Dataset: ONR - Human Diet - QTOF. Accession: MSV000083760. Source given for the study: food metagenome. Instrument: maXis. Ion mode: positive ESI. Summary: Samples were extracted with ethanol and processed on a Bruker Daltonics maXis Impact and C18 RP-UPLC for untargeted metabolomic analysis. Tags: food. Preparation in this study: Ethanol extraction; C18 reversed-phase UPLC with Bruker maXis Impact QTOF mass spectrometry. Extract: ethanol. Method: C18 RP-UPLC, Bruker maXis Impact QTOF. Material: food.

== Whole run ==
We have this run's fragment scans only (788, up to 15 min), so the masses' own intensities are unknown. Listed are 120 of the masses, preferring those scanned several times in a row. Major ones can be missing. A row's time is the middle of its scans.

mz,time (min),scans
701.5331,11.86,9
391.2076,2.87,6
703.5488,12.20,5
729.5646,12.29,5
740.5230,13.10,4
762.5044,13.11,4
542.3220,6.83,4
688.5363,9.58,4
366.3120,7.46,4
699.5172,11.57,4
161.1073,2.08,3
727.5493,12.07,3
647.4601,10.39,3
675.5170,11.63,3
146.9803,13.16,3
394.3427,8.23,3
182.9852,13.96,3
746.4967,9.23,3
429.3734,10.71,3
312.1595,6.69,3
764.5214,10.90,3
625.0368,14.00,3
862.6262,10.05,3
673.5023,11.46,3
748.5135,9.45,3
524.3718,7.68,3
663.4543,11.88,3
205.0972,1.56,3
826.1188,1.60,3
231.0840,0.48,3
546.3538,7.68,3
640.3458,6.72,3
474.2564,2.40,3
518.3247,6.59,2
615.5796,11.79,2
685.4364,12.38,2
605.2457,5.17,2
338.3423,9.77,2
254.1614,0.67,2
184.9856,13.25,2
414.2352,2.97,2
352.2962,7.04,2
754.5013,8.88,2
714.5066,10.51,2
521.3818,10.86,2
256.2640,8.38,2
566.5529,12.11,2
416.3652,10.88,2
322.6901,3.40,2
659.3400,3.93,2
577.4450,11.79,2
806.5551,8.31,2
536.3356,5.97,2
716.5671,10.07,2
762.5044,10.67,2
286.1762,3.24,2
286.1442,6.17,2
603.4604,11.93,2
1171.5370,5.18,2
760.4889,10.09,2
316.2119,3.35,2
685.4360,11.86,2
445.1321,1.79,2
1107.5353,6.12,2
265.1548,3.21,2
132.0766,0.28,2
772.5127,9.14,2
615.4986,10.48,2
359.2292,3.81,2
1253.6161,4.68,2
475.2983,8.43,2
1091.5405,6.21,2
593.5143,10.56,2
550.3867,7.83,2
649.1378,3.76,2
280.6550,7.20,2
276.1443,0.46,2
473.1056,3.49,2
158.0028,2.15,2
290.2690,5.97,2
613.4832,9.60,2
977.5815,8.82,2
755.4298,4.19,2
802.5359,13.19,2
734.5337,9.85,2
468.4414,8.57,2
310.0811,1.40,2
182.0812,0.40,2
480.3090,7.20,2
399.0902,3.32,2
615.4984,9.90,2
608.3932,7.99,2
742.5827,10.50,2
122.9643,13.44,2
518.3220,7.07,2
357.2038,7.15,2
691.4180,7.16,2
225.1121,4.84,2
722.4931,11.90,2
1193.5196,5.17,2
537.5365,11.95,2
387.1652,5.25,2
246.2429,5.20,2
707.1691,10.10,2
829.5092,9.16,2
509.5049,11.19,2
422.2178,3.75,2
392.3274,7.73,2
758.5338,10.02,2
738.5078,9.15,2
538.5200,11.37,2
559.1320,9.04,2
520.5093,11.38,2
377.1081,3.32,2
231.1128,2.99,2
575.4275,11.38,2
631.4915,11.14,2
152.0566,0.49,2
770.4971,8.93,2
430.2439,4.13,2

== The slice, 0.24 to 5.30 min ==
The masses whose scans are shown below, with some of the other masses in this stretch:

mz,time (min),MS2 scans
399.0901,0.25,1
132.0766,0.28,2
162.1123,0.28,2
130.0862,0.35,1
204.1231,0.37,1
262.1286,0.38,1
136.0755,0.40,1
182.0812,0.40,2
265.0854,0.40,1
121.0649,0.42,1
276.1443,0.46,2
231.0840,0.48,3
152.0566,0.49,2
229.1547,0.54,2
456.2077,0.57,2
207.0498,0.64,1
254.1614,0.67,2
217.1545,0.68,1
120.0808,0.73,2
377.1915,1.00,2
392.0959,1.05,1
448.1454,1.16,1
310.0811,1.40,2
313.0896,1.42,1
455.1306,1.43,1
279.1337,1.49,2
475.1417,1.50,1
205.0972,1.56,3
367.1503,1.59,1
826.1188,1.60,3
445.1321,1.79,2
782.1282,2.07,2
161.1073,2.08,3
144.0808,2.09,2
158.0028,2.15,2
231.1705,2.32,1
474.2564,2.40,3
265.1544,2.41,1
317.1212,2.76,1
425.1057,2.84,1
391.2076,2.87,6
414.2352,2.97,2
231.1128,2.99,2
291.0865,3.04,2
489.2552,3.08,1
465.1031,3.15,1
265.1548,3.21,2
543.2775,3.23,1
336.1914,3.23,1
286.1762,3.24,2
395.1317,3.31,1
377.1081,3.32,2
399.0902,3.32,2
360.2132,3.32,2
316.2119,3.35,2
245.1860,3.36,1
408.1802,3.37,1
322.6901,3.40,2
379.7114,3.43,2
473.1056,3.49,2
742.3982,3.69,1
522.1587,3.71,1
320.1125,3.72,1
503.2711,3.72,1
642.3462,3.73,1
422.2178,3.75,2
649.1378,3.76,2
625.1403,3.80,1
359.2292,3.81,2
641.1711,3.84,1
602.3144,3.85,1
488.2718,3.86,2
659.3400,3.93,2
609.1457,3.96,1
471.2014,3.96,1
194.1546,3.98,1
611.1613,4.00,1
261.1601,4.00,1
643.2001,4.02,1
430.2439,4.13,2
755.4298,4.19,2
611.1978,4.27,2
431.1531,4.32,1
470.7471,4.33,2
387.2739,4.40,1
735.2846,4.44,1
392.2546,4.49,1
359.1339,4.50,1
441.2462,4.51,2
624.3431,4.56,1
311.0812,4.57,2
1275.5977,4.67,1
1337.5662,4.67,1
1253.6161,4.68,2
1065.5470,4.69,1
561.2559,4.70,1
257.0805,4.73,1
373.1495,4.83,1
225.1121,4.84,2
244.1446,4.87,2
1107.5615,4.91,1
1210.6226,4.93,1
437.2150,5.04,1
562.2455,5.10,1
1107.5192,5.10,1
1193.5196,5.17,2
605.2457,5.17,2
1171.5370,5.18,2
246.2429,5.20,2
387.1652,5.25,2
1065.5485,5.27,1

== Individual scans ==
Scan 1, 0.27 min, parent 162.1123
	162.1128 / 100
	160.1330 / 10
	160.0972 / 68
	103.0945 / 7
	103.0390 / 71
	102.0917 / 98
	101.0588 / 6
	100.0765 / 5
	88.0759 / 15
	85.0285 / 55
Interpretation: The precursor loses C3H9N (trimethylamine) to 103.0390. Characteristic ions: 85.0285 acylcarnitine marker. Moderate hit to Carnitine, C[N+](C)(C)CC(O)CC(=O)[O-]; C7H15NO3 as [M+H]+. The formula is firmer than the structure.

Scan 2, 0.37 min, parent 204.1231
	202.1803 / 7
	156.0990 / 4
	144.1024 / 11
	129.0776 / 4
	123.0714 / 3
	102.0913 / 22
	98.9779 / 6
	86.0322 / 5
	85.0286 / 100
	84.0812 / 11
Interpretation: Peaks explained: 144.1024 C7H14NO2+, 102.0913 C5H12NO+, 85.0286 C4H5O2+, 84.0812 C5H10N+. Tentatively Acetylcarnitine, CC(=O)OC(CC(=O)O)C[N+](C)(C)C or a related isomer (C9H18NO4, [M]+).

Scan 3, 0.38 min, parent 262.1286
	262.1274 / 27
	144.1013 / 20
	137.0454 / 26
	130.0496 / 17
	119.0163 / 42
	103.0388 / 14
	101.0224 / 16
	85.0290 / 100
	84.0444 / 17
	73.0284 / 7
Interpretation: Assigned product ions: 144.1013 C7H14NO2+, 137.0454 C4H9O5+, 85.0290 C4H5O2+, 84.0444 C4H6NO+. Fragments are those of a acylcarnitine. Mass fits CAR 4:1;O2, C11H19NO6, as [M+H]+. The places of the oxygens and of any double bond are not determined.

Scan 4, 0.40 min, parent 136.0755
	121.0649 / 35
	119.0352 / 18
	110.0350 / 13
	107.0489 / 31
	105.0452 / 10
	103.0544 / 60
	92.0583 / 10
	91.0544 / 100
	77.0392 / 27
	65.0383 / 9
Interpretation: Peaks explained: 107.0489 C7H7O+, 91.0544 C7H7+, 77.0392 C6H5+. The ion is C8H10NO+. May be an in-source fragment.

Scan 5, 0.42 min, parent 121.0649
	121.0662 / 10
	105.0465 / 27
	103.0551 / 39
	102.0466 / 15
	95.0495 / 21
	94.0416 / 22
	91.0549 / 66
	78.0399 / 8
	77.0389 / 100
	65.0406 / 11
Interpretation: Assigned product ions: 103.0551 C8H7+, 95.0495 C6H7O+, 91.0549 C7H7+, 77.0389 C6H5+. The ion is C8H9O+.

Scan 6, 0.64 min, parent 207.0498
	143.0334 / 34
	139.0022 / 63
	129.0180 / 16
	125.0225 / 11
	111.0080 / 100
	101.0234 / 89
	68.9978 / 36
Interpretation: Assigned product ions: 111.0080 C5H3O3+, 101.0234 C4H5O3+. Ion C7H11O7+, likely [M+H]+ of C7H10O7; structure open. Likely class: Carboxylic acids and derivatives.
Structure candidates for C7H10O7 [M+H]+, most likely first:
  2-hydroxy-2-(2-methoxy-2-oxoethyl)butanedioic acid, COC(=O)CC(O)(CC(=O)O)C(=O)O, p=0.37
  3-Hydroxy-3-(methoxycarbonyl)pentanedioic acid, COC(=O)C(O)(CC(=O)O)CC(=O)O, p=0.06
  not listed, p=0.57

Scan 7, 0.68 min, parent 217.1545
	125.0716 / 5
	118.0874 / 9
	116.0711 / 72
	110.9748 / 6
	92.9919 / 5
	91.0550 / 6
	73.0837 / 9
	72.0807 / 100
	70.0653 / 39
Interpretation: Fragment formulas: 116.0711 C5H10NO2+, 72.0807 C4H10N+, 70.0653 C4H8N+. Ion C10H21N2O3+, likely [M+H]+ of C10H20N2O3; structure open.
Structure candidates for C10H20N2O3 [M+H]+, most likely first:
  Valylvaline, CC(C)C(N)C(=O)NC(C(=O)O)C(C)C, p=0.16
  not listed, p=0.84

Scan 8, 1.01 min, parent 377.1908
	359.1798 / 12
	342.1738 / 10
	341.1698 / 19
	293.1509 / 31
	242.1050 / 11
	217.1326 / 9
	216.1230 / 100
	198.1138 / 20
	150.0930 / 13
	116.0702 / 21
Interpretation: Assigned product ions: 216.1230 C10H18NO4+, 116.0702 C5H10NO2+. Ion C16H29N2O8+, likely [M+H]+ of C16H28N2O8; structure open. Likely class: Carboxylic acids and derivatives.
Structure candidates for C16H28N2O8 [M+H]+, most likely first:
  CC(C)C(NCC(=O)C(O)C(O)C(O)CO)C(=O)N1CCCC1C(=O)O (in silico), p=0.14
  not listed, p=0.86

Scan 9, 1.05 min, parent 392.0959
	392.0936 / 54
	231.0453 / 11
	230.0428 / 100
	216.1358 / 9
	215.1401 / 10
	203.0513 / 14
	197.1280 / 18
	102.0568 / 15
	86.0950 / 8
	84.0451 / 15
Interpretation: Ion C16H19NNaO9+, likely [M+Na]+ of C16H19NO9; structure open. This scan alone may not settle the call.
Structure candidates for C16H19NO9 [M+Na]+, most likely first:
  O=C(O)CC1(OC2OC(CO)C(O)C(O)C2O)C(=O)Nc2ccccc21, p=0.15
  not listed, p=0.85

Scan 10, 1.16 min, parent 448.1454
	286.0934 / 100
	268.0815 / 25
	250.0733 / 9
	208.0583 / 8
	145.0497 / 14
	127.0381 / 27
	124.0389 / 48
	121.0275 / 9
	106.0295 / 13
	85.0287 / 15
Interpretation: Assigned product ions: 268.0815 C12H14NO6+, 127.0381 C6H7O3+, 124.0389 C6H6NO2+. Ion C18H26NO12+, likely [M+H]+ of C18H25NO12; structure open.
Structure candidates for C18H25NO12 [M+H]+, most likely first:
  O=C(OCC1OC(OC2(CO)OC(CO)C(O)C2O)C(O)C(O)C1O)c1cccnc1 (in silico), p=0.16
  O=C(OCC1OC(OC2OC(CO)C(O)C(O)C2O)C(O)C(O)C1O)c1cccnc1 (in silico), p=0.05
  not listed, p=0.79

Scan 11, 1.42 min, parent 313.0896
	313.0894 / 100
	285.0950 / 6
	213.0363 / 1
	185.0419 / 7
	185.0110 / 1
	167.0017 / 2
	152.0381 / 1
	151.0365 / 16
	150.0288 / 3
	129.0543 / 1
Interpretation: Peaks explained: 285.0950 C11H18NaO7+, 185.0419 C6H10NaO5+, 151.0365 C6H8NaO3+. Ion C12H18NaO8+, likely [M+Na]+ of C12H18O8; structure open.
Structure candidates for C12H18O8 [M+Na]+, most likely first:
  2,5-dimethyl-4-hydroxy-3(2H)-furanone beta-glucopyranoside, CC1=C(OC2OC(CO)C(O)C(O)C2O)C(=O)C(C)O1, p=0.46
  CC1=C(OC2OC(CO)C(O)C(O)C2O)OC(C)C1=O, p=0.04
  not listed, p=0.50

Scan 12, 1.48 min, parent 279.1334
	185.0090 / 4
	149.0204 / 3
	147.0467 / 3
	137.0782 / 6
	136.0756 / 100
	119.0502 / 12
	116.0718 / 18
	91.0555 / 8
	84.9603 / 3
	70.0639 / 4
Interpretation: Likely tyrosyl-proline, NC(Cc1ccc(O)cc1)C(=O)N1CCCC1C(=O)O or a close isomer (C14H18N2O4, [M+H]+). This scan alone may not settle the call.

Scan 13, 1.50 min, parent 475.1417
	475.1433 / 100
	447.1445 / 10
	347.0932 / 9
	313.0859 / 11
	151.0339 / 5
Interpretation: Tentative composition C18H28NaO13+. This scan alone may not settle the call.

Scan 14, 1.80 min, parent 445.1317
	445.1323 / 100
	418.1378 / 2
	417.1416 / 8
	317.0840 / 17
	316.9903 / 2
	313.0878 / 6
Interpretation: The ion is C17H26NaO12+. This scan alone may not settle the call.

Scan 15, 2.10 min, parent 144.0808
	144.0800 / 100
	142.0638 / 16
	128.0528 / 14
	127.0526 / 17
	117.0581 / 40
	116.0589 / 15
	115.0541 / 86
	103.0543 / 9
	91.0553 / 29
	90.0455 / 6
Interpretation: The ion is C10H10N+. Another ion of the same compound would help confirm this.

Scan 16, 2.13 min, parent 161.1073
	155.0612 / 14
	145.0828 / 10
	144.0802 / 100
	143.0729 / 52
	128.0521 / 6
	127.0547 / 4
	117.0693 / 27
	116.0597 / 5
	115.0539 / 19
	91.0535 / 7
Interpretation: Assigned ions: 144.0802 C10H10N+, 117.0693 C9H9+, 115.0539 C9H7+, 91.0535 C7H7+. Likely Tryptamine, NCCc1c[nH]c2ccccc12 (C10H12N2, [M+H]+).
Structure candidates for C10H12N2 [M+H]+, most likely first:
  Tryptamine, NCCc1c[nH]c2ccccc12, p=0.83
  not listed, p=0.17

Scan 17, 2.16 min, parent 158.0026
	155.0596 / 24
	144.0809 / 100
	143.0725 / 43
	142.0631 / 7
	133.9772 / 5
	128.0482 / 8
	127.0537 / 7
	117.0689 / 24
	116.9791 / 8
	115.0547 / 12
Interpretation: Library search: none. No formula scored well.

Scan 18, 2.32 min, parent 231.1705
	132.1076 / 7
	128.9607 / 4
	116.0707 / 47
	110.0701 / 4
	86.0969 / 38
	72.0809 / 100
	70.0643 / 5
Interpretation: Ion C11H23N2O3+, likely [M+H]+ of C11H22N2O3; structure open.

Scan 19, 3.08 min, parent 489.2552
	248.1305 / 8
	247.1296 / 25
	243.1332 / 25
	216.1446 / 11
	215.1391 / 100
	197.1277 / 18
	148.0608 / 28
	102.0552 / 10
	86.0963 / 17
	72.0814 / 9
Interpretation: Ion C21H37N4O9+, likely [M+H]+ of C21H36N4O9; structure open.
Structure candidates for C21H36N4O9 [M+H]+, most likely first:
  CC(C)CC(NC(=O)C(N)CCC(=O)O)C(=O)NC(C(=O)NC(CCC(=O)O)C(=O)O)C(C)C (in silico), p=0.06
  CCC(C)C(NC(=O)C(N)CCC(=O)O)C(=O)NC(C(=O)NC(CCC(=O)O)C(=O)O)C(C)C (in silico), p=0.04
  not listed, p=0.90

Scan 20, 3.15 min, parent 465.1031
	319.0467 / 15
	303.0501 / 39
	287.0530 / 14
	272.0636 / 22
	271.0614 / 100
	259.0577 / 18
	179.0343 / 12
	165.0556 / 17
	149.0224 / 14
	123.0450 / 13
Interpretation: The ion is C21H21O12+. This scan alone may not settle the call.

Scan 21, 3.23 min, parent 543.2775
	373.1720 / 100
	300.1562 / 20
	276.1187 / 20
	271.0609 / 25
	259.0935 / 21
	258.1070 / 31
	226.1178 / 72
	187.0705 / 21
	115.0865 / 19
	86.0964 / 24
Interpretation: Fragment formulas: 373.1720 C15H25N4O7+, 300.1562 C13H22N3O5+, 276.1187 C10H18N3O6+, 86.0964 C5H12N+. Ion C23H39N6O9+, likely [M+H]+ of C23H38N6O9; structure open.
Structure candidates for C23H38N6O9 [M+H]+, most likely first:
  CCC(C)C(NC(=O)CN)C(=O)N1CCCC1C(=O)NC(CCC(N)=O)C(=O)NC(CCC(=O)O)C(=O)O (in silico), p=0.12
  CC(C)CC(NC(=O)CN)C(=O)N1CCCC1C(=O)NC(CCC(N)=O)C(=O)NC(CCC(=O)O)C(=O)O (in silico), p=0.09
  not listed, p=0.79

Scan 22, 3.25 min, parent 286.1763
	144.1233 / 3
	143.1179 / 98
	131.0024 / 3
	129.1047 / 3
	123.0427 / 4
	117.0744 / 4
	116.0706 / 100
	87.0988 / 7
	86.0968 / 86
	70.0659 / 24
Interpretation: Ion C13H24N3O4+, likely [M+H]+ of C13H23N3O4; structure open.
Structure candidates for C13H23N3O4 [M+H]+, most likely first:
  Gly-Ile-Pro, CCC(C)C(NC(=O)CN)C(=O)N1CCCC1C(=O)O, p=0.46
  Gly-Leu-Pro, CC(C)CC(NC(=O)CN)C(=O)N1CCCC1C(=O)O, p=0.04
  not listed, p=0.50

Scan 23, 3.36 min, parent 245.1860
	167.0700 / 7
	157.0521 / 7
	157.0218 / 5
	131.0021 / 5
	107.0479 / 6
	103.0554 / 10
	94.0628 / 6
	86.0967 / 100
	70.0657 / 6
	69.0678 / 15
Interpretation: Ion C12H25N2O3+, likely [M+H]+ of C12H24N2O3; structure open.
Structure candidates for C12H24N2O3 [M+H]+, most likely first:
  H-Leu-Ile-OH, CCC(C)C(NC(=O)C(N)CC(C)C)C(=O)O, p=0.09
  Leucylleucine, CC(C)CC(N)C(=O)NC(CC(C)C)C(=O)O, p=0.06
  H-Ile-Leu-OH, CCC(C)C(N)C(=O)NC(CC(C)C)C(=O)O, p=0.04
  Isoleucylisoleucine, CCC(C)C(N)C(=O)NC(C(=O)O)C(C)CC, p=0.03
  not listed, p=0.78

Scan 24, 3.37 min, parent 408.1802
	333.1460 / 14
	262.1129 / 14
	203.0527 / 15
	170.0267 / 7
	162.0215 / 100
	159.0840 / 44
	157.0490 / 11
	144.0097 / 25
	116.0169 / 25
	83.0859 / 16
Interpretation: Assigned ions: 162.0215 C5H8NO3S+, 159.0840 C8H15OS+, 116.0169 C4H6NOS+. Ion C16H30N3O7S+, likely [M+H]+ of C16H29N3O7S; structure open.

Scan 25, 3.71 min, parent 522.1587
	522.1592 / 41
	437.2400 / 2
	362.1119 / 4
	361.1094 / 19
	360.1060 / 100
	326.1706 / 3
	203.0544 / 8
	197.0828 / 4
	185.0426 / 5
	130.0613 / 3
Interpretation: Fragments: 360.1060 C16H19NNaO7+, 203.0544 C8H11O6+, 185.0426 C6H10NaO5+. Ion C22H29NNaO12+, likely [M+Na]+ of C22H29NO12; structure open.
Structure candidates for C22H29NO12 [M+Na]+, most likely first:
  O=C(Cc1c[nH]c2ccccc12)OC1C(O)C(O)C(O)C(OC2OC(CO)C(O)C(O)C2O)C1O, p=0.08
  O=C(Cc1c[nH]c2ccccc12)OC1C(OC2(CO)OC(CO)C(O)C2O)OC(CO)C(O)C1O (in silico), p=0.05
  O=C(Cc1c[nH]c2ccccc12)OCC1OC(OC2(CO)OC(CO)C(O)C2O)C(O)C(O)C1O, p=0.05
  not listed, p=0.82

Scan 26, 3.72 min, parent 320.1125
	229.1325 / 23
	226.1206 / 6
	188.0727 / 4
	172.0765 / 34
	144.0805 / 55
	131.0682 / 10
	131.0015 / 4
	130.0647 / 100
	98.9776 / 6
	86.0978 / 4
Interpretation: Tentative composition C16H18NO6+. This spectrum alone may not be enough to confirm it.

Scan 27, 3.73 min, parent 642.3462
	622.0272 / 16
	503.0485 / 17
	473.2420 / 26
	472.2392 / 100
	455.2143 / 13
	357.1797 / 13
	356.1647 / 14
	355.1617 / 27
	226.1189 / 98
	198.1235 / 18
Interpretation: Peaks explained: 472.2392 C20H34N5O8+, 355.1617 C15H23N4O6+, 226.1189 C10H16N3O3+, 198.1235 C9H16N3O2+. Ion C28H48N7O10+, likely [M+H]+ of C28H47N7O10; structure open.

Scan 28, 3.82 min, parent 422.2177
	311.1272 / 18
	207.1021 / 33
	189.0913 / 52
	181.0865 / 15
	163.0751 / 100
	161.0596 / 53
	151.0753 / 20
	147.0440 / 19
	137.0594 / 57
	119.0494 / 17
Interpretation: Fragment formulas: 207.1021 C12H15O3+, 189.0913 C12H13O2+, 163.0751 C10H11O2+, 161.0596 C10H9O2+, 151.0753 C9H11O2+, 137.0594 C8H9O2+. Ion C22H32NO7+, likely [M+NH4]+ of C22H28O7; structure open.

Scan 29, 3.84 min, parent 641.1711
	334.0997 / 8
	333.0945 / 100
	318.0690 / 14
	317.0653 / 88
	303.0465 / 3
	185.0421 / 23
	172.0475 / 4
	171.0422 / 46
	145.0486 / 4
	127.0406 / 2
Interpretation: The ion is C28H33O17+.

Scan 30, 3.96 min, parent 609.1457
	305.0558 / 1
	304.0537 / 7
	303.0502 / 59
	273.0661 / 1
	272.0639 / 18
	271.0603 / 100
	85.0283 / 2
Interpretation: Fragments: 303.0502 C15H11O7+, 271.0603 C15H11O5+. The ion is C27H29O16+.

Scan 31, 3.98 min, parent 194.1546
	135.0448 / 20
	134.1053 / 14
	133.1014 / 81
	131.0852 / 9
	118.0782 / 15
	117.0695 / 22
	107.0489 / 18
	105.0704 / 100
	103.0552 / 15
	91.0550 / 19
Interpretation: The ion is C12H20NO+.

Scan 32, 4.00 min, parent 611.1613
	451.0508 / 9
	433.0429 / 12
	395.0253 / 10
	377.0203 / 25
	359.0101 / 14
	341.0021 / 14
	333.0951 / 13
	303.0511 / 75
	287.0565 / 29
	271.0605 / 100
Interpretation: Assigned product ions: 395.0253 C16H11O12+, 359.0101 C9H11O15+, 303.0511 C15H11O7+, 271.0605 C15H11O5+. The ion is C27H31O16+.

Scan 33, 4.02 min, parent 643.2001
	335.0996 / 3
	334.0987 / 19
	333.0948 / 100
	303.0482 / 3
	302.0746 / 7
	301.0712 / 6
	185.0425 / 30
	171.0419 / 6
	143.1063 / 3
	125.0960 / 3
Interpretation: Fragment formulas: 333.0948 C15H18NaO7+, 301.0712 C16H13O6+, 185.0425 C6H10NaO5+, 171.0419 C9H8NaO2+. The ion is C30H36NaO14+.

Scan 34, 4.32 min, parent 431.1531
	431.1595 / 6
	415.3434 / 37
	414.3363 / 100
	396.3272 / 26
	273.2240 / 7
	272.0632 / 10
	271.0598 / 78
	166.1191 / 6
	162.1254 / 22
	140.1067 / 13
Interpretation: The ion is C17H28NaO11+. This scan alone may not settle the call. Some main peaks are unassigned, so the spectrum may be mixed.

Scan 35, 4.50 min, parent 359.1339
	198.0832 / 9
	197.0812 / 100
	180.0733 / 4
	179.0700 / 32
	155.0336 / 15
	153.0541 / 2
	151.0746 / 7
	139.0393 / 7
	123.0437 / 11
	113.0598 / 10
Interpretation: Assigned ions: 197.0812 C10H13O4+, 179.0700 C10H11O3+. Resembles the [M+H]+ spectrum of Phloracetophenone 4'-O-glucoside (CC(=O)c1c(O)cc(OC2OC(CO)C(O)C(O)C2O)cc1O, m/z 331.1024); the precursor differs by +C2H4. (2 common, 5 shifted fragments) Formula C16H22O9, [M+H]+. The link is tentative.

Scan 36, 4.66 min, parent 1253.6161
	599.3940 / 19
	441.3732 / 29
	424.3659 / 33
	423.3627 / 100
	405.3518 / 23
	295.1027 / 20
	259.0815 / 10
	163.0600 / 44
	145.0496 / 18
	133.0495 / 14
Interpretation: Fragment formulas: 441.3732 C30H49O2+, 423.3627 C30H47O+, 163.0600 C6H11O5+. Tentatively CC1(C)CC(OC2OCC(O)C(O)C2OC2OC(CO)C(O)C(O)C2O)C2(C)CCC3(C)C(=CCC4C5(C)CCC(OC6OC(C(=O)O)C(O)C(O)C6OC6OC(CO)C(O)C(O)C6OC6OC(CO)C(O)C(O)C6O)C(C)(CO)C5CCC43C)C2C1 or a related isomer (C59H96O28, [M+H]+).

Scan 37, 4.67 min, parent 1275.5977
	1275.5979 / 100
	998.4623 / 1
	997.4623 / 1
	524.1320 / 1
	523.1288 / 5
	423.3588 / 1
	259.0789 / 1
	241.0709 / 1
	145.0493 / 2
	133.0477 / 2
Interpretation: Elutes with scan 36, and together they fit one molecule, C59H96O28, as [M+H]+ there and [M+Na]+ here. The ion is then C59H96NaO28+.

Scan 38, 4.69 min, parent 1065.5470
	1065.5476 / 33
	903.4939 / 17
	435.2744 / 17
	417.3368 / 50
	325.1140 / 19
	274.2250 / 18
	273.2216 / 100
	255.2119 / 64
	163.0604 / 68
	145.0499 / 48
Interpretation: Peaks explained: 903.4939 C45H75O18+, 417.3368 C27H45O3+, 325.1140 C12H21O10+, 273.2216 C19H29O+, 163.0604 C6H11O5+, 145.0499 C6H9O4+. [M+H-H2O]+ of C51H86O24: Tomatoside A, CC(CCC1(O)OC2CC3C4CCC5CC(OC6OC(CO)C(OC7OC(CO)C(O)C(O)C7OC7OC(CO)C(O)C(O)C7O)C(O)C6O)CCC5(C)C4CCC3(C)C2C1C)COC1OC(CO)C(O)C(O)C1O, or an isomer much like it.

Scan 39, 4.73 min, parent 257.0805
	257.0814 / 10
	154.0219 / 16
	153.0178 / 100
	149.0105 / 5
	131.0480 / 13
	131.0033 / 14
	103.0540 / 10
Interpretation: Fragments: 153.0178 C7H5O4+, 103.0540 C8H7+. Tentatively Pinocembrin, O=C1CC(c2ccccc2)Oc2cc(O)cc(O)c21 or a related isomer (C15H12O4, [M+H]+).
Structure candidates for C15H12O4 [M+H]+, most likely first:
  Pinocembrin, O=C1CC(c2ccccc2)Oc2cc(O)cc(O)c21, p=0.31
  Pinocembrin chalcone, O=C(C=Cc1ccccc1)c1c(O)cc(O)cc1O, p=0.14
  not listed, p=0.55

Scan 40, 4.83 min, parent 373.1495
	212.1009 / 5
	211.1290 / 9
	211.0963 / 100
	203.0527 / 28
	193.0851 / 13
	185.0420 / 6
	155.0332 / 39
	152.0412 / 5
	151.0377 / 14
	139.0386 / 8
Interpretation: Fragment formulas: 211.0963 C11H15O4+, 155.0332 C7H7O4+. Ion C17H25O9+, likely [M+H]+ of C17H24O9; structure open.
Structure candidates for C17H24O9 [M+H]+, most likely first:
  1-[(3-methylbutanoyl)phloroglucinyl]-glucopyranoside, CC(C)CC(=O)c1c(O)cc(O)cc1OC1OC(CO)C(O)C(O)C1O, p=0.07
  CC(C)CC(=O)c1c(O)cc(OC2OC(CO)C(O)C(O)C2O)cc1O (in silico), p=0.05
  multifidol glucoside, CCC(C)C(=O)c1c(O)cc(O)cc1OC1OC(CO)C(O)C(O)C1O, p=0.04
  not listed, p=0.84

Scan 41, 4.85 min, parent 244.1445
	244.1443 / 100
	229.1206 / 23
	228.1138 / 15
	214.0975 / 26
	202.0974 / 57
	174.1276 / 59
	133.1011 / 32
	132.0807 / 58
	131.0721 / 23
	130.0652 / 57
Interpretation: Ion C14H18N3O+, likely [M+H]+ of C14H17N3O; structure open.
Structure candidates for C14H17N3O [M+H]+, most likely first:
  CC(C)c1ccc(C=C2C(=O)N=C(N)N2C)cc1, p=0.15
  not listed, p=0.85

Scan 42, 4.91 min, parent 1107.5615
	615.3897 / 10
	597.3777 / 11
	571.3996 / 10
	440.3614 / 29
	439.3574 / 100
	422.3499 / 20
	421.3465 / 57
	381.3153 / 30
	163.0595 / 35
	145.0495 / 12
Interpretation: Assigned product ions: 615.3897 C36H55O8+, 439.3574 C30H47O2+, 421.3465 C30H45O+, 381.3153 C27H41O+, 163.0595 C6H11O5+, 145.0495 C6H9O4+. Level 3: C53H86O24 | [M+H]+ | CC1(C)CC2C3=CCC4C5(C)CCC(OC6OC(C(=O)O)C(O)C(O)C6OC6OC(CO)C(O)C(O)C6O)C(C)(CO)C5CCC4(C)C3(C)CCC2(C)C(OC2OCC(O)C(OC3OC(CO)C(O)C(O)C3O)C2O)C1O or isomer

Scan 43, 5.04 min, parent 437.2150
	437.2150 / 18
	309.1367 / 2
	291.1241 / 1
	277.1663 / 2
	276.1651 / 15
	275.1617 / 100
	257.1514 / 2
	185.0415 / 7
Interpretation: Fragment formulas: 275.1617 C15H24NaO3+, 185.0415 C6H10NaO5+. Ion C21H34NaO8+, likely [M+Na]+ of C21H34O8; structure open.

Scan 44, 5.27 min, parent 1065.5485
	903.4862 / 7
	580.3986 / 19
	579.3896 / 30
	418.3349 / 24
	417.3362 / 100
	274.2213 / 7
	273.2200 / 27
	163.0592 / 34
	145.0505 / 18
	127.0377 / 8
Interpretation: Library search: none. No formula scored well.

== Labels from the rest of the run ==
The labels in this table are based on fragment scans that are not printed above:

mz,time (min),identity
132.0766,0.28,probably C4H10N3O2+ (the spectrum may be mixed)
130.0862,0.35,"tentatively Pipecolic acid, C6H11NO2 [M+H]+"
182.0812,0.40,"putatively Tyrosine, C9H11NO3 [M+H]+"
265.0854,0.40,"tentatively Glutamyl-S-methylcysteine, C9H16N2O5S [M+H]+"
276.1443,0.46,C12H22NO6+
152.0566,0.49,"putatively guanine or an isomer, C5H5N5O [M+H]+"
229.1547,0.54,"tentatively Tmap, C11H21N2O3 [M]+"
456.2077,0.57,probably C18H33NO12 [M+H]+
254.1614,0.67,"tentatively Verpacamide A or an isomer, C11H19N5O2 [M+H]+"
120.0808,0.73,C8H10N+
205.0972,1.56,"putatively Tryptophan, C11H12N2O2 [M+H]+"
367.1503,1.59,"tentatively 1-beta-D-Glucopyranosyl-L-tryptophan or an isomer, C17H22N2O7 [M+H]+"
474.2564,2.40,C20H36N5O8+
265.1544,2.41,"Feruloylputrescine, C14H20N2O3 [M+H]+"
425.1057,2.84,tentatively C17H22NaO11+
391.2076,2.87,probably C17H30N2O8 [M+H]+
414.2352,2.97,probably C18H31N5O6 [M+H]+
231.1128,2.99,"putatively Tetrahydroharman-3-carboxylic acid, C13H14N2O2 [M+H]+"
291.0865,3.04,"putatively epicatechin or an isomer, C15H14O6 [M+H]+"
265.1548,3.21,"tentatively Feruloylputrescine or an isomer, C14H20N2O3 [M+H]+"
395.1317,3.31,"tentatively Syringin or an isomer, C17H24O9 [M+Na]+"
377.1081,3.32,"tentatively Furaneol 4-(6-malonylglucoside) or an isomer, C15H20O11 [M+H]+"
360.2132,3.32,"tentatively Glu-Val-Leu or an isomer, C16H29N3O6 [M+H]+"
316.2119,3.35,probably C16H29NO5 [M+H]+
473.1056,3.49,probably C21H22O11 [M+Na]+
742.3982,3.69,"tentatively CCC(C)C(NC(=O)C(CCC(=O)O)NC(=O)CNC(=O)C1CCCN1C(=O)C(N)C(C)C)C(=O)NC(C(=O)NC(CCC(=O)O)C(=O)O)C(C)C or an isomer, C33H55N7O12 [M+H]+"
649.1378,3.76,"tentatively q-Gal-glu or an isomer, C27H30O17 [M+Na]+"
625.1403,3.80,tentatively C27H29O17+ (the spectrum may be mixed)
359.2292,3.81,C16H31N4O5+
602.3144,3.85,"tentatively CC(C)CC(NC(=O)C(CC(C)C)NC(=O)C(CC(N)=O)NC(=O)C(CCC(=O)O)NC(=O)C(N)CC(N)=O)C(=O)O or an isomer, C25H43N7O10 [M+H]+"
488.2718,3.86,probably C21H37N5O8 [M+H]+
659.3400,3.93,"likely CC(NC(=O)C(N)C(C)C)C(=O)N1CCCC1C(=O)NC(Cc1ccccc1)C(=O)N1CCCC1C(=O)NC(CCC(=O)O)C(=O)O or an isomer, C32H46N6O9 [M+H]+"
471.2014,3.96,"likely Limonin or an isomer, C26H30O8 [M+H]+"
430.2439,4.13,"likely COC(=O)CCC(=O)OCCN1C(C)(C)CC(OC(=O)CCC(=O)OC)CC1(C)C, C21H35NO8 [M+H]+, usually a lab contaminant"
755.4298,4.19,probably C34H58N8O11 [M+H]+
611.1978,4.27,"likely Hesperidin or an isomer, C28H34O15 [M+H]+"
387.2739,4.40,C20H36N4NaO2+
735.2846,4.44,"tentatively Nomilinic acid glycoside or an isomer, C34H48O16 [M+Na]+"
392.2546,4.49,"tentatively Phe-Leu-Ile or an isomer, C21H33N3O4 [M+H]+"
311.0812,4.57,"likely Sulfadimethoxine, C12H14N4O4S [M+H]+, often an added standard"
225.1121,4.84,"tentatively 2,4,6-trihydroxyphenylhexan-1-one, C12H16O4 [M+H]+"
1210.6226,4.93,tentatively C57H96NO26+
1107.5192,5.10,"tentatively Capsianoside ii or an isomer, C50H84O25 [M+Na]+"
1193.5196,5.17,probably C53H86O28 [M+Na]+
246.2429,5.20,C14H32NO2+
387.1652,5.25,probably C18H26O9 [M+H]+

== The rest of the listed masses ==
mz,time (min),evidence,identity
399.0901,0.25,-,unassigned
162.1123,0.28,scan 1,"tentatively Carnitine or an isomer, C7H15NO3 [M+H]+"
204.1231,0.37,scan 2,"tentatively Acetylcarnitine or an isomer, C9H18NO4 [M]+"
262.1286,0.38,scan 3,"CAR 4:1;O2, C11H19NO6 [M+H]+"
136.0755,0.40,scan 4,C8H10NO+
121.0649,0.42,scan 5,C8H9O+
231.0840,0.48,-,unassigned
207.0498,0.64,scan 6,probably C7H10O7 [M+H]+
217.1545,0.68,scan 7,probably C10H20N2O3 [M+H]+
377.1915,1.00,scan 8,probably C16H28N2O8 [M+H]+
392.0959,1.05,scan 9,probably C16H19NO9 [M+Na]+
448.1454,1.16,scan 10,probably C18H25NO12 [M+H]+
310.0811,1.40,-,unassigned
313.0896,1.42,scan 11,probably C12H18O8 [M+Na]+
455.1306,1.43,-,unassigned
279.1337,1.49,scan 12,"likely tyrosyl-proline or an isomer, C14H18N2O4 [M+H]+"
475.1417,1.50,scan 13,tentatively C18H28NaO13+
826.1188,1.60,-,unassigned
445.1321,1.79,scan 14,probably C17H26NaO12+
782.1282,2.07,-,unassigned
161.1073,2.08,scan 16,"likely Tryptamine, C10H12N2 [M+H]+"
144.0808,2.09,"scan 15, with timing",probably [M+H-NH3]+ of the molecule that gives 161.1073 (likely Tryptamine)
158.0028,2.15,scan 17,unassigned
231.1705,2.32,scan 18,probably C11H22N2O3 [M+H]+
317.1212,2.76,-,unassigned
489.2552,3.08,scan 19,probably C21H36N4O9 [M+H]+
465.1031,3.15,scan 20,probably C21H21O12+
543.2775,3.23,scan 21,probably C23H38N6O9 [M+H]+
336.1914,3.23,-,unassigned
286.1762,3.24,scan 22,probably C13H23N3O4 [M+H]+
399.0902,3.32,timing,probably [M+Na]+ of the molecule that gives 377.1081 (tentatively Furaneol 4-(6-malonylglucoside) or an isomer)
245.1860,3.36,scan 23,probably C12H24N2O3 [M+H]+
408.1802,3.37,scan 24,probably C16H29N3O7S [M+H]+
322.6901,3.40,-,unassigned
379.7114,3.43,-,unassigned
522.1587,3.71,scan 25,probably C22H29NO12 [M+Na]+
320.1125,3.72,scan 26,tentatively C16H18NO6+
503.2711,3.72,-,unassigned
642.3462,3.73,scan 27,probably C28H47N7O10 [M+H]+
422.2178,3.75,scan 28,probably C22H28O7 [M+NH4]+
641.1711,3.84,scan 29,probably C28H33O17+
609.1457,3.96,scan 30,C27H29O16+
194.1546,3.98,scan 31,C12H20NO+
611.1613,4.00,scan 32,C27H31O16+
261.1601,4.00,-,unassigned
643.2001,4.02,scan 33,C30H36NaO14+
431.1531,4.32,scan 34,probably C17H28NaO11+ (the spectrum may be mixed)
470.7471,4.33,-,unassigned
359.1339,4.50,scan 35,probably C16H22O9 [M+H]+
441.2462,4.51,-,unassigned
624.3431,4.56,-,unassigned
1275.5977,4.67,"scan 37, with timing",probably [M+Na]+ of the molecule that gives 1253.6161 (C59H96O28)
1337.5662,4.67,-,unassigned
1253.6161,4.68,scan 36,"tentatively CC1(C)CC(OC2OCC(O)C(O)C2OC2OC(CO)C(O)C(O)C2O)C2(C)CCC3(C)C(=CCC4C5(C)CCC(OC6OC(C(=O)O)C(O)C(O)C6OC6OC(CO)C(O)C(O)C6OC6OC(CO)C(O)C(O)C6O)C(C)(CO)C5CCC43C)C2C1 or an isomer, C59H96O28 [M+H]+"
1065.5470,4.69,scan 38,"Tomatoside A or an isomer, C51H86O24 [M+H-H2O]+"
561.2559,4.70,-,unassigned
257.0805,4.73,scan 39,"tentatively Pinocembrin or an isomer, C15H12O4 [M+H]+"
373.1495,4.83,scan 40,probably C17H24O9 [M+H]+
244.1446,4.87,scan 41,probably C14H17N3O [M+H]+
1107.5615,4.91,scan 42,"tentatively CC1(C)CC2C3=CCC4C5(C)CCC(OC6OC(C(=O)O)C(O)C(O)C6OC6OC(CO)C(O)C(O)C6O)C(C)(CO)C5CCC4(C)C3(C)CCC2(C)C(OC2OCC(O)C(OC3OC(CO)C(O)C(O)C3O)C2O)C1O or an isomer, C53H86O24 [M+H]+"
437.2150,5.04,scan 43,probably C21H34O8 [M+Na]+
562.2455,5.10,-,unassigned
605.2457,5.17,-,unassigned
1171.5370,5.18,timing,probably [M+H]+ of the molecule that gives 1193.5196 (C53H86O28)
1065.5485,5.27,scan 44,unassigned

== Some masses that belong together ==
- At 2.08 min, 2 masses probably come from one molecule, likely Tryptamine (C10H12N2): 161.1073 [M+H]+ and 144.0808 [M+H-NH3]+.
- At 3.32 min, 2 masses probably come from one molecule, tentatively Furaneol 4-(6-malonylglucoside) or an isomer (C15H20O11): 377.1081 [M+H]+ and 399.0902 [M+Na]+.
- At 4.68 min, 2 masses probably come from one molecule, tentatively CC1(C)CC(OC2OCC(O)C(O)C2OC2OC(CO)C(O)C(O)C2O)C2(C)CCC3(C)C(=CCC4C5(C)CCC(OC6OC(C(=O)O)C(O)C(O)C6OC6OC(CO)C(O)C(O)C6OC6OC(CO)C(O)C(O)C6O)C(C)(CO)C5CCC43C)C2C1 or an isomer (C59H96O28): 1253.6161 [M+H]+ and 1275.5977 [M+Na]+.
- At 5.17 min, 2 masses probably come from one molecule, C53H86O28: 1193.5196 [M+Na]+ and 1171.5370 [M+H]+.